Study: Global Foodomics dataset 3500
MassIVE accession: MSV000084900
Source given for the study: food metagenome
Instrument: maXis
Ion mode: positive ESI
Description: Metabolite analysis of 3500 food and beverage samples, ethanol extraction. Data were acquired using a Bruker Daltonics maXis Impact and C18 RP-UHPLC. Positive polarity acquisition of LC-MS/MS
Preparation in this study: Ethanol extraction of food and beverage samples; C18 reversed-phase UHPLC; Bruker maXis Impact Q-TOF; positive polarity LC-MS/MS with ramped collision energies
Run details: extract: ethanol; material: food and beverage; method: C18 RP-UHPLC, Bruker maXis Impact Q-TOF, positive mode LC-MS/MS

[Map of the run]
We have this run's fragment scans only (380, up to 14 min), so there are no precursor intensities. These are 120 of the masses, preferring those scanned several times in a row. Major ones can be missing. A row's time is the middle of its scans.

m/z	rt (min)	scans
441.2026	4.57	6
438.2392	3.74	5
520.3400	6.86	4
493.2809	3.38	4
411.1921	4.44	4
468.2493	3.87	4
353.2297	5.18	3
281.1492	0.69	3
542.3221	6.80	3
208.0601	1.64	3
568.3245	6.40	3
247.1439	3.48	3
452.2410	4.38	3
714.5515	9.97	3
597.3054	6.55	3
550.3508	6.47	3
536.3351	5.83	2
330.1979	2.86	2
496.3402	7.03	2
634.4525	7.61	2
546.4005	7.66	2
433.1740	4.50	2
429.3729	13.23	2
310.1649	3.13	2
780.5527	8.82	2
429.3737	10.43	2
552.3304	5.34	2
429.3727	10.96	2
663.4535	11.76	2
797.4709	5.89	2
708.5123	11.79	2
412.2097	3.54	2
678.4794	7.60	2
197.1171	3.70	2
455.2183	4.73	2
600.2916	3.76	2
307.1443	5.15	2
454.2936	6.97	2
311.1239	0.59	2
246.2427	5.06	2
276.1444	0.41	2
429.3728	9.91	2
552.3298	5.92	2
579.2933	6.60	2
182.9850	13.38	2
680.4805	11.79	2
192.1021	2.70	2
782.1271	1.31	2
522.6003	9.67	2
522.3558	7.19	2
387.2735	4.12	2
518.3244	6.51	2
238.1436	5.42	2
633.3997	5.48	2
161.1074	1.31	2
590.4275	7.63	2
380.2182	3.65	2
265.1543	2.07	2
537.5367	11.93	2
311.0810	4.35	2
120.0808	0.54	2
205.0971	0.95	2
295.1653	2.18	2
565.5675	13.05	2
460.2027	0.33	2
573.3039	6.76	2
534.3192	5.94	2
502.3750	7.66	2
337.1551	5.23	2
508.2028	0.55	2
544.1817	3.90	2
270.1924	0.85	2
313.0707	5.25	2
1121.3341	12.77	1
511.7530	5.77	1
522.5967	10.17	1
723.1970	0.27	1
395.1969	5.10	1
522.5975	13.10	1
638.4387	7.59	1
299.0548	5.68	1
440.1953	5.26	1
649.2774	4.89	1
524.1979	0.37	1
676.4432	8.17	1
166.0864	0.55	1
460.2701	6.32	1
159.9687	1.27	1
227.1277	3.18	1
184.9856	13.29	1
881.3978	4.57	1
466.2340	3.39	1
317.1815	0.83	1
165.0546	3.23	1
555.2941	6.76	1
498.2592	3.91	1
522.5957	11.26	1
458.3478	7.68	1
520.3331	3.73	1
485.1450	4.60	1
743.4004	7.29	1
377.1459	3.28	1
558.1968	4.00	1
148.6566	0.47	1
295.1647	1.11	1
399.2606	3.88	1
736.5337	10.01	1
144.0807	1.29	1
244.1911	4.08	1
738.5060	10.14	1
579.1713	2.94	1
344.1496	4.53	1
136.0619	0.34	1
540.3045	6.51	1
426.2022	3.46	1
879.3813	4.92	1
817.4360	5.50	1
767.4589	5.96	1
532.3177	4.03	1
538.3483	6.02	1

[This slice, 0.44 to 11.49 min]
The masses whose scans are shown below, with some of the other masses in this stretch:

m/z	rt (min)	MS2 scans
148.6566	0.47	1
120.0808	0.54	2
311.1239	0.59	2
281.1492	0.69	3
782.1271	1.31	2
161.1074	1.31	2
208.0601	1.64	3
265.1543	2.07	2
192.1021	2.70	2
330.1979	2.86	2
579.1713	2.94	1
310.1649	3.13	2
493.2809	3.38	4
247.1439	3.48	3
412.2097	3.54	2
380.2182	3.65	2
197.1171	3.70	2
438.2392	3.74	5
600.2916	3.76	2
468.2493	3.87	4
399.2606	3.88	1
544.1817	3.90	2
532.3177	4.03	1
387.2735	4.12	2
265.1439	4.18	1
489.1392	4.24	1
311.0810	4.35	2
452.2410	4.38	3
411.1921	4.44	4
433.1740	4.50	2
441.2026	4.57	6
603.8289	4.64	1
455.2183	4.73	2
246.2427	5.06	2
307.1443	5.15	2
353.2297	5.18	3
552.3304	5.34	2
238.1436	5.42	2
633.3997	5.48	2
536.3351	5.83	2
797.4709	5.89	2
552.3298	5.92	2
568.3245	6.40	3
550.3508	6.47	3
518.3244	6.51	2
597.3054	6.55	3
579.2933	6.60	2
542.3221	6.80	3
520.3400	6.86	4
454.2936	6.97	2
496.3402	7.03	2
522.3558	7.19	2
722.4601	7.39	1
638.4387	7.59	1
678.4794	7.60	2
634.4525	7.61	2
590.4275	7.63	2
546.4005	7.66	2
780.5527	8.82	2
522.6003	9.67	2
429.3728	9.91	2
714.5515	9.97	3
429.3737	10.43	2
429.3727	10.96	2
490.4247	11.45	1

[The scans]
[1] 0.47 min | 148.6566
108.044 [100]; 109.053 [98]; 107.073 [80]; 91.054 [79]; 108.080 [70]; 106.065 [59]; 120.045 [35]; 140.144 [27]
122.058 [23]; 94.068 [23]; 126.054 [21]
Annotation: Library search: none. Formula: undetermined.

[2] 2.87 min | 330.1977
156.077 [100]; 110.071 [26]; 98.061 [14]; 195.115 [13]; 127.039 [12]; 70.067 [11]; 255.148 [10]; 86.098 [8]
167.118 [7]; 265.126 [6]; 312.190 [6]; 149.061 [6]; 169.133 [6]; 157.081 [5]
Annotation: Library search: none. Formula: undetermined. By mass alone: 127.039 C6H7O3+, 110.071 C5H8N3+.

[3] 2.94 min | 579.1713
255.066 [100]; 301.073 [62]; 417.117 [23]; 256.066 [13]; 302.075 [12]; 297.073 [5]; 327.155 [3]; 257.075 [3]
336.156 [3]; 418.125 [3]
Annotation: C27H31O14+; most likely C27H30O14 as [M+H]+. No structure assigned. A better scan would help confirm this.
Annotated peaks:
- 255.066 C15H11O4+
- 417.117 C21H21O9+

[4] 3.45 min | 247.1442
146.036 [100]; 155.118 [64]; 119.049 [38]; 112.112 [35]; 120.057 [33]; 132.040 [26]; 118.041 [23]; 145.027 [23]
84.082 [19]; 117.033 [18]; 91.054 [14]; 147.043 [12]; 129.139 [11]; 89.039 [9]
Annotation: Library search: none. Candidate ion formulas, none certain: C14H19N2O2+, score 0.54. Assuming C14H19N2O2+: assigned product ions: 155.118 C8H15N2O+, 145.027 C9H5O2+, 119.049 C8H7O+, 117.033 C8H5O+, 112.112 C7H14N+, 91.054 C7H7+, 89.039 C7H5+, 84.082 C5H10N+.

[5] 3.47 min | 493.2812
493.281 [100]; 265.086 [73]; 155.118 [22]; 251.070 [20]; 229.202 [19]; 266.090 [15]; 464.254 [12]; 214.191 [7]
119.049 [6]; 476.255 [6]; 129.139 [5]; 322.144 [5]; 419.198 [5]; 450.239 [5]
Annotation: [M+H]+ of C28H36N4O4; a weak lead is O=C1C2c3cc(ccc3OC2c2ccc(O)cc2)C2CC(O)=NCCCN1CCCCNCCCN2 or something close to it.
Annotated peaks:
- 119.049 C8H7O+
- 129.139 C7H17N2+
- 155.118 C8H15N2O+
- 214.191 C11H24N3O+
- 229.202 C11H25N4O+
- 251.070 C16H11O3+
- 265.086 C17H13O3+
- 322.144 C20H20NO3+
- 419.198 C25H27N2O4+ (C3H10N2 lost)
- 450.239 C26H32N3O4+ (C2H5N lost)
- 464.254 C27H34N3O4+ (CH3N lost)
- 476.255 C28H34N3O4+ (NH3 lost)
- 493.281 precursor
Possible structures for C28H36N4O4 [M+H]+ (probability):
- O=C1C2c3cc(ccc3OC2c2ccc(O)cc2)C2CC(O)=NCCCN1CCCCNCCCN2 0.35
- O=C1CC2NCCCNCCCCN(CCCN1)C(=O)C=Cc1ccc(O)c(c1)Oc1ccc2cc1 0.12
- O=C1CC2NCCCNCCCCN(CCCN1)C(=O)C1c3c(cccc32)OC1c1ccc(O)cc1 0.11
- O=C1CC2NCCCCNCCCN(CCCN1)C(=O)C1c3cc2ccc3OC1c1ccc(O)cc1 0.06
- none of these 0.36

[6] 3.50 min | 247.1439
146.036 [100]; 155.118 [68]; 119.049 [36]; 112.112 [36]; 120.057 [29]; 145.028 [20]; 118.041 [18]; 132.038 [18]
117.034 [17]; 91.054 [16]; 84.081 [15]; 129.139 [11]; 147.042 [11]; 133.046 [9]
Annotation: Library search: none. Candidate ion formulas, none certain: C14H19N2O2+, score 0.75. Assuming C14H19N2O2+: assigned product ions: 155.118 C8H15N2O+, 145.028 C9H5O2+, 119.049 C8H7O+, 117.034 C8H5O+, 112.112 C7H14N+, 91.054 C7H7+, 84.081 C5H10N+.

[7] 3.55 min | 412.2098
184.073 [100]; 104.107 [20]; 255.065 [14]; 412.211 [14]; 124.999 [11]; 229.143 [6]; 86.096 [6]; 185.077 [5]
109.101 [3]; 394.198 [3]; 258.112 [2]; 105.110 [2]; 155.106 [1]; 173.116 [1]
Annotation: A weak lead: LPC 9:1;O, C17H34NO8P, [M+H]+.
Annotated peaks:
- 86.096 C5H12N+
- 104.107 C5H14NO+
- 124.999 C2H6O4P+
- 184.073 C5H15NO4P+
- 229.143 C12H21O4+
- 412.211 precursor

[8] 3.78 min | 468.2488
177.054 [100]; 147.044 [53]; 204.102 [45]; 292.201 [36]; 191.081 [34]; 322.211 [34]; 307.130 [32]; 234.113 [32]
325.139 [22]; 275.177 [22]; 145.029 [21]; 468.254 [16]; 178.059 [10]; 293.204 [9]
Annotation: C26H34N3O5+; most likely C26H33N3O5 as [M+H]+. No structure assigned.
Annotated peaks:
- 145.029 C9H5O2+
- 147.044 C9H7O2+
- 177.054 C10H9O3+
- 191.081 C10H11N2O2+
- 204.102 C12H14NO2+
- 234.113 C13H16NO3+
- 292.201 C16H26N3O2+
- 307.130 C15H19N2O5+
- 322.211 C17H28N3O3+
- 468.254 precursor
Possible structures for C26H33N3O5 [M+H]+ (probability):
- COc1cc(C=CC(=O)N(CCCCN)CCCNC(=O)C=Cc2ccc(O)cc2)ccc1O 0.08
- COc1cc(C=CC(=O)NCCCNCCCCNC(=O)C=Cc2ccc(O)cc2)ccc1O 0.06
- COc1cc(C=CC(=O)NCCCCNCCCNC(=O)C=Cc2ccc(O)cc2)ccc1O 0.06
- COc1cc(C=CC(=O)NCCCN(CCCCN)C(=O)C=Cc2ccc(O)cc2)ccc1O 0.03
- none of these 0.77

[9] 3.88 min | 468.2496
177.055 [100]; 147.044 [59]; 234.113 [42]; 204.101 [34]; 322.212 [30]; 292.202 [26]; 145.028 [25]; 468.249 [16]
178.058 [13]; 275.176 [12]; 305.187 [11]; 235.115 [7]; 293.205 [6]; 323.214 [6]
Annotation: [M+H]+ of C26H33N3O5; a weak lead is COc1cc(C=CC(=O)NCCCCN(CCCN)C(=O)C=Cc2ccc(O)cc2)ccc1O or something close to it. Likely class: Cinnamic acids and derivatives.
Annotated peaks:
- 145.028 C9H5O2+
- 147.044 C9H7O2+
- 177.055 C10H9O3+
- 204.101 C12H14NO2+
- 234.113 C13H16NO3+
- 275.176 C16H23N2O2+
- 292.202 C16H26N3O2+
- 305.187 C17H25N2O3+
- 322.212 C17H28N3O3+
- 468.249 precursor
Possible structures for C26H33N3O5 [M+H]+ (probability):
- COc1cc(C=CC(=O)NCCCCN(CCCN)C(=O)C=Cc2ccc(O)cc2)ccc1O 0.12
- COc1cc(C=CC(=O)NCCCCNCCCNC(=O)C=Cc2ccc(O)cc2)ccc1O 0.11
- COc1cc(C=CC(=O)N(CCCCN)CCCNC(=O)C=Cc2ccc(O)cc2)ccc1O 0.10
- COc1cc(C=CC(=O)NCCCNCCCCNC(=O)C=Cc2ccc(O)cc2)ccc1O 0.05
- none of these 0.62

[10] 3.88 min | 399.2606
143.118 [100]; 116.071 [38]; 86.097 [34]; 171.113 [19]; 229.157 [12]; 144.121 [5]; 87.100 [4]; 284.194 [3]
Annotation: [M+H]+ of C19H34N4O5; a weak lead is Ile-Gly-Leu-Pro, CCC(C)C(N)C(=O)NCC(=O)NC(CC(C)C)C(=O)N1CCCC1C(=O)O or something close to it.
Annotated peaks:
- 86.097 C5H12N+
- 116.071 C5H10NO2+
- 143.118 C7H15N2O+
- 171.113 C8H15N2O2+

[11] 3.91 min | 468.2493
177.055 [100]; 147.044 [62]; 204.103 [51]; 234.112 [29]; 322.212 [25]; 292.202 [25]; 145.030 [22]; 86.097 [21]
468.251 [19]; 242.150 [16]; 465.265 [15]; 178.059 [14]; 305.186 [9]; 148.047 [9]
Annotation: [M+H]+ of C26H33N3O5; a weak lead is COc1cc(C=CC(=O)NCCCCN(CCCN)C(=O)C=Cc2ccc(O)cc2)ccc1O or something close to it. Likely class: Cinnamic acids and derivatives.
Annotated peaks:
- 86.097 C5H12N+
- 147.044 C9H7O2+
- 177.055 C10H9O3+
- 204.103 C12H14NO2+
- 234.112 C13H16NO3+
- 242.150 C11H20N3O3+
- 292.202 C16H26N3O2+
- 305.186 C17H25N2O3+
- 322.212 C17H28N3O3+
- 468.251 precursor
Possible structures for C26H33N3O5 [M+H]+ (probability):
- COc1cc(C=CC(=O)NCCCCN(CCCN)C(=O)C=Cc2ccc(O)cc2)ccc1O 0.12
- COc1cc(C=CC(=O)NCCCCNCCCNC(=O)C=Cc2ccc(O)cc2)ccc1O 0.11
- COc1cc(C=CC(=O)N(CCCCN)CCCNC(=O)C=Cc2ccc(O)cc2)ccc1O 0.10
- COc1cc(C=CC(=O)NCCCNCCCCNC(=O)C=Cc2ccc(O)cc2)ccc1O 0.05
- none of these 0.62

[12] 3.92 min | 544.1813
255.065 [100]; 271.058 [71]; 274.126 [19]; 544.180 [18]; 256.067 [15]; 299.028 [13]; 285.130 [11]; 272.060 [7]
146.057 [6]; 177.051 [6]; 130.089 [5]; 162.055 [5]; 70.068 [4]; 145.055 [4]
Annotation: C27H30NO11+; most likely C27H29NO11 as [M+H]+. No structure assigned.

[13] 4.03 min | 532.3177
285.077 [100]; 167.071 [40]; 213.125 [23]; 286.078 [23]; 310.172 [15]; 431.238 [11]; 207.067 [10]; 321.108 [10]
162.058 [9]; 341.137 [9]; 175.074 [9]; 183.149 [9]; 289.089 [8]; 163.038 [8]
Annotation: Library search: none. Formula: undetermined.

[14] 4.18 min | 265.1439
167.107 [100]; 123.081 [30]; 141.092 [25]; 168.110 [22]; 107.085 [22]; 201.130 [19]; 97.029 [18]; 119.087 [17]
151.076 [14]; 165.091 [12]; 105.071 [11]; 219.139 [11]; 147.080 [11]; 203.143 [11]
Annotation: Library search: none. Formula: undetermined. Losses from the precursor: CH2O2 to 219.139, C6H10O4 to 119.087. By mass alone: 165.091 C10H13O2+, 151.076 C9H11O2+, 123.081 C8H11O+, 107.085 C8H11+, 105.071 C8H9+.

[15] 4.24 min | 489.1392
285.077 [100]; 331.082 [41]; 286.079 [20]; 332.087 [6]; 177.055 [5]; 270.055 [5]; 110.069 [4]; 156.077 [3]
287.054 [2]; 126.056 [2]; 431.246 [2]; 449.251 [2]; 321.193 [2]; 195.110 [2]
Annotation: Best ion formula, uncertain: C24H25O11+. Another ion of the same compound would help confirm this.
Annotated peaks:
- 177.055 C10H9O3+
- 285.077 C16H13O5+
- 331.082 C17H15O7+

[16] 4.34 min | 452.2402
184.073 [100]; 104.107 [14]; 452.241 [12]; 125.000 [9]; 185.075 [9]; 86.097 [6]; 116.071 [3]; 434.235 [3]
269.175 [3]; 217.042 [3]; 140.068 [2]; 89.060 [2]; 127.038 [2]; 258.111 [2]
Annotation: A weak lead: LPC 12:2;O, C20H38NO8P, [M+H]+.
Annotated peaks:
- 86.097 C5H12N+
- 104.107 C5H14NO+
- 125.000 C2H6O4P+
- 184.073 C5H15NO4P+
- 452.241 precursor

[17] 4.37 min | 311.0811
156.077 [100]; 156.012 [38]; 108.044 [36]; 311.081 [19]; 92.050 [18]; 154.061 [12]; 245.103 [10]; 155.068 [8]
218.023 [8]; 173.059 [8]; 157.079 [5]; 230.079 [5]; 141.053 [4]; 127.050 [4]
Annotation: Likely Sulfadimethoxine, COc1cc(NS(=O)(=O)c2ccc(N)cc2)nc(OC)n1 (C12H14N4O4S, [M+H]+). Likely class: Benzene and substituted derivatives.
Annotated peaks:
- 92.050 C6H6N+ from *c1ccc(N)cc1
- 108.044 C6H6NO+
- 154.061 C6H8N3O2+ from *Nc1cc(OC)nc(OC)n1
- 156.012 C6H6NO2S+ from *S(=O)(=O)c1ccc(N)cc1
- 156.077 C6H10N3O2+ from *Nc1cc(OC)nc(OC)n1
- 218.023 C6H8N3O4S+ from *S(=O)(=O)Nc1cc(OC)nc(OC)n1
- 245.103 C12H13N4O2+ (H2O2S lost)
- 311.081 precursor
Possible structures for C12H14N4O4S [M+H]+ (probability):
- Sulfadimethoxine, COc1cc(NS(=O)(=O)c2ccc(N)cc2)nc(OC)n1 0.79
- sulphamoprine, COc1cc(OC)nc(NS(=O)(=O)c2ccc(N)cc2)n1 0.09
- Sulfadoxine, COc1ncnc(NS(=O)(=O)c2ccc(N)cc2)c1OC 0.05
- none of these 0.07

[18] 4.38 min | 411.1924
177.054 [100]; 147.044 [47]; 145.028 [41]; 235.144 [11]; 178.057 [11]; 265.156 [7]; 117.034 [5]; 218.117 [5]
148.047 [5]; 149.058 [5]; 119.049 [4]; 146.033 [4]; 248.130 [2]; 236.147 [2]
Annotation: Likely COc1cc(C=CC(=O)NCCCCNC(=O)C=Cc2ccc(O)cc2)ccc1O (C23H26N2O5, [M+H]+). Likely class: Cinnamic acids and derivatives.
Annotated peaks:
- 117.034 C8H5O+
- 145.028 C9H5O2+
- 147.044 C9H7O2+ coumaroyl acylium
- 177.054 C10H9O3+ feruloyl acylium
- 218.117 C13H16NO2+ from *CCCCNC(=O)C=Cc1ccc(O)cc1
- 235.144 C13H19N2O2+ from *NCCCCNC(=O)C=Cc1ccc(O)cc1
Possible structures for C23H26N2O5 [M+H]+ (probability):
- COc1cc(C=CC(=O)NCCCCNC(=O)C=Cc2ccc(O)cc2)ccc1O 0.72
- Coumaroyl feruloylputrescine, COc1cc(C=CC(=O)N(CCCCN)C(=O)C=Cc2ccc(O)cc2)ccc1O 0.04
- none of these 0.24

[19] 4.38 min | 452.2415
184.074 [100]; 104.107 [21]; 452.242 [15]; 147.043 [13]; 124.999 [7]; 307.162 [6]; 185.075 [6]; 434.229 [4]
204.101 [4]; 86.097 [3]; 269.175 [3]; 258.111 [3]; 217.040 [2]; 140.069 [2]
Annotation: A weak lead: LPC 12:2;O, C20H38NO8P, [M+H]+.
Annotated peaks:
- 104.107 C5H14NO+
- 124.999 C2H6O4P+
- 147.043 C9H7O2+
- 184.074 C5H15NO4P+
- 204.101 C12H14NO2+
- 434.229 C20H37NO7P+ (H2O lost)
- 452.242 precursor

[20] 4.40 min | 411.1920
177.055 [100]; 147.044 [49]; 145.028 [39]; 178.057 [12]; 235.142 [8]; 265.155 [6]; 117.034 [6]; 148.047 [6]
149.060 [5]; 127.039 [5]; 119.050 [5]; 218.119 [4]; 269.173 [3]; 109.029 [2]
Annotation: Likely COc1cc(C=CC(=O)NCCCCNC(=O)C=Cc2ccc(O)cc2)ccc1O (C23H26N2O5, [M+H]+). Likely class: Cinnamic acids and derivatives.
Annotated peaks:
- 117.034 C8H5O+
- 127.039 C6H7O3+
- 145.028 C9H5O2+
- 147.044 C9H7O2+ coumaroyl acylium
- 149.060 C9H9O2+
- 177.055 C10H9O3+ feruloyl acylium
- 265.155 C14H21N2O3+
Possible structures for C23H26N2O5 [M+H]+ (probability):
- COc1cc(C=CC(=O)NCCCCNC(=O)C=Cc2ccc(O)cc2)ccc1O 0.72
- Coumaroyl feruloylputrescine, COc1cc(C=CC(=O)N(CCCCN)C(=O)C=Cc2ccc(O)cc2)ccc1O 0.04
- none of these 0.24

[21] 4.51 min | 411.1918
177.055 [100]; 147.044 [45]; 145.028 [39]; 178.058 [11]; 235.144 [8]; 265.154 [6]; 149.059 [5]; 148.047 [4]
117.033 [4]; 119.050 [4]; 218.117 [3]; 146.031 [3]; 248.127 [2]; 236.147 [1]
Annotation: Likely COc1cc(C=CC(=O)NCCCCNC(=O)C=Cc2ccc(O)cc2)ccc1O (C23H26N2O5, [M+H]+). Likely class: Cinnamic acids and derivatives.
Annotated peaks:
- 145.028 C9H5O2+
- 147.044 C9H7O2+ coumaroyl acylium
- 149.059 C9H9O2+
- 177.055 C10H9O3+ feruloyl acylium
- 235.144 C13H19N2O2+ from *NCCCCNC(=O)C=Cc1ccc(O)cc1
- 265.154 C14H21N2O3+
Possible structures for C23H26N2O5 [M+H]+ (probability):
- COc1cc(C=CC(=O)NCCCCNC(=O)C=Cc2ccc(O)cc2)ccc1O 0.72
- Coumaroyl feruloylputrescine, COc1cc(C=CC(=O)N(CCCCN)C(=O)C=Cc2ccc(O)cc2)ccc1O 0.04
- none of these 0.24

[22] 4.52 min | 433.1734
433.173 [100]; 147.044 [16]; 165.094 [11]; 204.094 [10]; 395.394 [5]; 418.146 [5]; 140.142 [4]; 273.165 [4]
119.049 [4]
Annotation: Comes out with scan 18, and the two masses fit one molecule, C23H26N2O5, as [M+H]+ there and [M+Na]+ here. So this ion is probably C23H26N2NaO5+.

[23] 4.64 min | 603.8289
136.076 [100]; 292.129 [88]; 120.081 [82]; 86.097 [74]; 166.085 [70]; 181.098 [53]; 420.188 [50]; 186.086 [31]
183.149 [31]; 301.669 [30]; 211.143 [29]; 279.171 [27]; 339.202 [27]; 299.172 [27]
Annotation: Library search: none. Formula: undetermined. By mass alone: 136.076 C8H10NO+, 120.081 C8H10N+, 86.097 C5H12N+.

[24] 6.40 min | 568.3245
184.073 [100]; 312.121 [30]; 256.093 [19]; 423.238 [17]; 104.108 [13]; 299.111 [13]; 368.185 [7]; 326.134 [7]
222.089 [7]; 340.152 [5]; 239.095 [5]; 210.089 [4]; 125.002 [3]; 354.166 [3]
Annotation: A weak lead: PC 18:1;O2, C26H50NO10P, [M+H]+.
Annotated peaks:
- 184.073 C5H15NO4P+
- 222.089 C8H17NO4P+
- 256.093 C8H19NO6P+
- 299.111 C14H19O7+
- 312.121 C11H23NO7P+
- 340.152 C13H27NO7P+
- 423.238 C23H35O7+

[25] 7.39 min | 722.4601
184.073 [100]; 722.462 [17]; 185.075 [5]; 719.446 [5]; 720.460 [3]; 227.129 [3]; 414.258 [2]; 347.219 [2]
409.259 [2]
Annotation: A weak lead: PC 28:2;O3, C36H68NO11P, [M+H]+. A better scan would help confirm this.
Annotated peaks:
- 184.073 C5H15NO4P+

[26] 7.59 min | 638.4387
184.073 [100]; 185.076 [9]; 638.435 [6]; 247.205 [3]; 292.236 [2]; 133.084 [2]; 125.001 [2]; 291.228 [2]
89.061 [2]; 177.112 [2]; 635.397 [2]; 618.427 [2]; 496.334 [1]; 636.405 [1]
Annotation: A weak lead: PC O-24:1;O2, C32H64NO9P, [M+H]+. A better scan would help confirm this.
Annotated peaks:
- 184.073 C5H15NO4P+
- 638.435 precursor

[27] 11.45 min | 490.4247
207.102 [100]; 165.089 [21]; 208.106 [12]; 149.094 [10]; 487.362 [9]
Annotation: Best ion formula, uncertain: C31H56NO3+. Another ion of the same compound would help confirm this.
Annotated peaks:
- 207.102 C12H15O3+

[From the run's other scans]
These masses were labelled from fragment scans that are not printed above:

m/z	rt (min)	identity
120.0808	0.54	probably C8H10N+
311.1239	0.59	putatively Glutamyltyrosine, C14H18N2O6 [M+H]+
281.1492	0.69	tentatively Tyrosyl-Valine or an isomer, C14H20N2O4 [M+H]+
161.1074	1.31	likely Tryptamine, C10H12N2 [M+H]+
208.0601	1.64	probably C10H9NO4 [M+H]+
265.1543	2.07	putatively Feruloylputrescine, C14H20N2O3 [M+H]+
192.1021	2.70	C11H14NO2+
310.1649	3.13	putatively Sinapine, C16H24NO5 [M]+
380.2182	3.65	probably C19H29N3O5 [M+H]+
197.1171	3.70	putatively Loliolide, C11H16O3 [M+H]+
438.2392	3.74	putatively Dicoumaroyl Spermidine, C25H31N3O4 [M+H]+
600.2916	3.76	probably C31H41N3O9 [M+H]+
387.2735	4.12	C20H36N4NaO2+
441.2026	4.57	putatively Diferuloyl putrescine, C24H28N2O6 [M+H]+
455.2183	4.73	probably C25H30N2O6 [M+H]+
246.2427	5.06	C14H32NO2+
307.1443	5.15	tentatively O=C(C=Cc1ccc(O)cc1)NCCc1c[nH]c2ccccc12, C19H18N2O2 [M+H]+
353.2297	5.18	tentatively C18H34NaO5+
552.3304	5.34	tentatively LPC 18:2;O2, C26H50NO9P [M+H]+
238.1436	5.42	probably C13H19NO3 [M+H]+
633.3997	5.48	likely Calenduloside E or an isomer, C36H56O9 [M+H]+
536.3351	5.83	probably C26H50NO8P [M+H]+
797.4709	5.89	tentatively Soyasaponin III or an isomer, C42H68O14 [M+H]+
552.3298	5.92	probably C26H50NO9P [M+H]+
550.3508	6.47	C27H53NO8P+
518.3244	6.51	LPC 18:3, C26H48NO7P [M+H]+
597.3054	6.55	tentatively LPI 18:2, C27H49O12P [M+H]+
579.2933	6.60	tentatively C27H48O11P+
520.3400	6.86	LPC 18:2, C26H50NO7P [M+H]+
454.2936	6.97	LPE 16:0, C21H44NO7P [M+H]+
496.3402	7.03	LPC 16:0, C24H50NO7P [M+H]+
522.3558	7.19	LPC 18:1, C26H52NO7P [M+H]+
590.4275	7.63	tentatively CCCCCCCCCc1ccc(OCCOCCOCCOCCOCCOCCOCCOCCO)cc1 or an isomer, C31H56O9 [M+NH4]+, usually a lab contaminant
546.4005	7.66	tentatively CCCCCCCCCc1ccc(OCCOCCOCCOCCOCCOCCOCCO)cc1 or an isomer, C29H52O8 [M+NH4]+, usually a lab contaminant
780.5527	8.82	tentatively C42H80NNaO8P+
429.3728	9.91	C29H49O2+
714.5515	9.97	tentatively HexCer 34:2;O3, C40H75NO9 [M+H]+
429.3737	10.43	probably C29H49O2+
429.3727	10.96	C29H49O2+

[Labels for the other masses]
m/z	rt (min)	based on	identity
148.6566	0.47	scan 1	unassigned
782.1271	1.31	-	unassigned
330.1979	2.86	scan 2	unassigned
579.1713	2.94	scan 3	probably C27H30O14 [M+H]+
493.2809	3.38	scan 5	tentatively O=C1C2c3cc(ccc3OC2c2ccc(O)cc2)C2CC(O)=NCCCN1CCCCNCCCN2 or an isomer, C28H36N4O4 [M+H]+
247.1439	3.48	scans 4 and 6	unassigned
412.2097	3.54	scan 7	tentatively LPC 9:1;O, C17H34NO8P [M+H]+
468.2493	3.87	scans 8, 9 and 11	tentatively COc1cc(C=CC(=O)NCCCCN(CCCN)C(=O)C=Cc2ccc(O)cc2)ccc1O or an isomer, C26H33N3O5 [M+H]+
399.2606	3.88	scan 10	tentatively Ile-Gly-Leu-Pro or an isomer, C19H34N4O5 [M+H]+
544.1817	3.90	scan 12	probably C27H29NO11 [M+H]+
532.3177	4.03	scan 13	unassigned
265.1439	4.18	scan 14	unassigned
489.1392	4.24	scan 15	tentatively C24H25O11+
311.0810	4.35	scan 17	likely Sulfadimethoxine, C12H14N4O4S [M+H]+, often an added standard
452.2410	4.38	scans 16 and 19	tentatively LPC 12:2;O, C20H38NO8P [M+H]+
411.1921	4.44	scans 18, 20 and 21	likely COc1cc(C=CC(=O)NCCCCNC(=O)C=Cc2ccc(O)cc2)ccc1O, C23H26N2O5 [M+H]+
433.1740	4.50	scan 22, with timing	probably [M+Na]+ of the molecule that gives 411.1921 (C23H26N2O5)
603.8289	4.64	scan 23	unassigned
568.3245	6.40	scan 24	tentatively PC 18:1;O2, C26H50NO10P [M+H]+
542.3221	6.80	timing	probably [M+Na]+ of the molecule that gives 520.3400 (LPC 18:2)
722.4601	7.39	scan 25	tentatively PC 28:2;O3, C36H68NO11P [M+H]+
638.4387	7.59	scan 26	tentatively PC O-24:1;O2, C32H64NO9P [M+H]+
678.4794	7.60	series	likely an ethoxylated polymer, in a series with steps of C2H4O
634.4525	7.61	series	likely an ethoxylated polymer, in a series with steps of C2H4O
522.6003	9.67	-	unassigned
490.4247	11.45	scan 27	tentatively C31H56NO3+

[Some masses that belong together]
- At 4.44 min, 2 masses probably come from one molecule, likely COc1cc(C=CC(=O)NCCCCNC(=O)C=Cc2ccc(O)cc2)ccc1O (C23H26N2O5): 411.1921 [M+H]+ and 433.1740 [M+Na]+.
- At 6.86 min, 2 masses probably come from one molecule, LPC 18:2 (C26H50NO7P): 520.3400 [M+H]+ and 542.3221 [M+Na]+.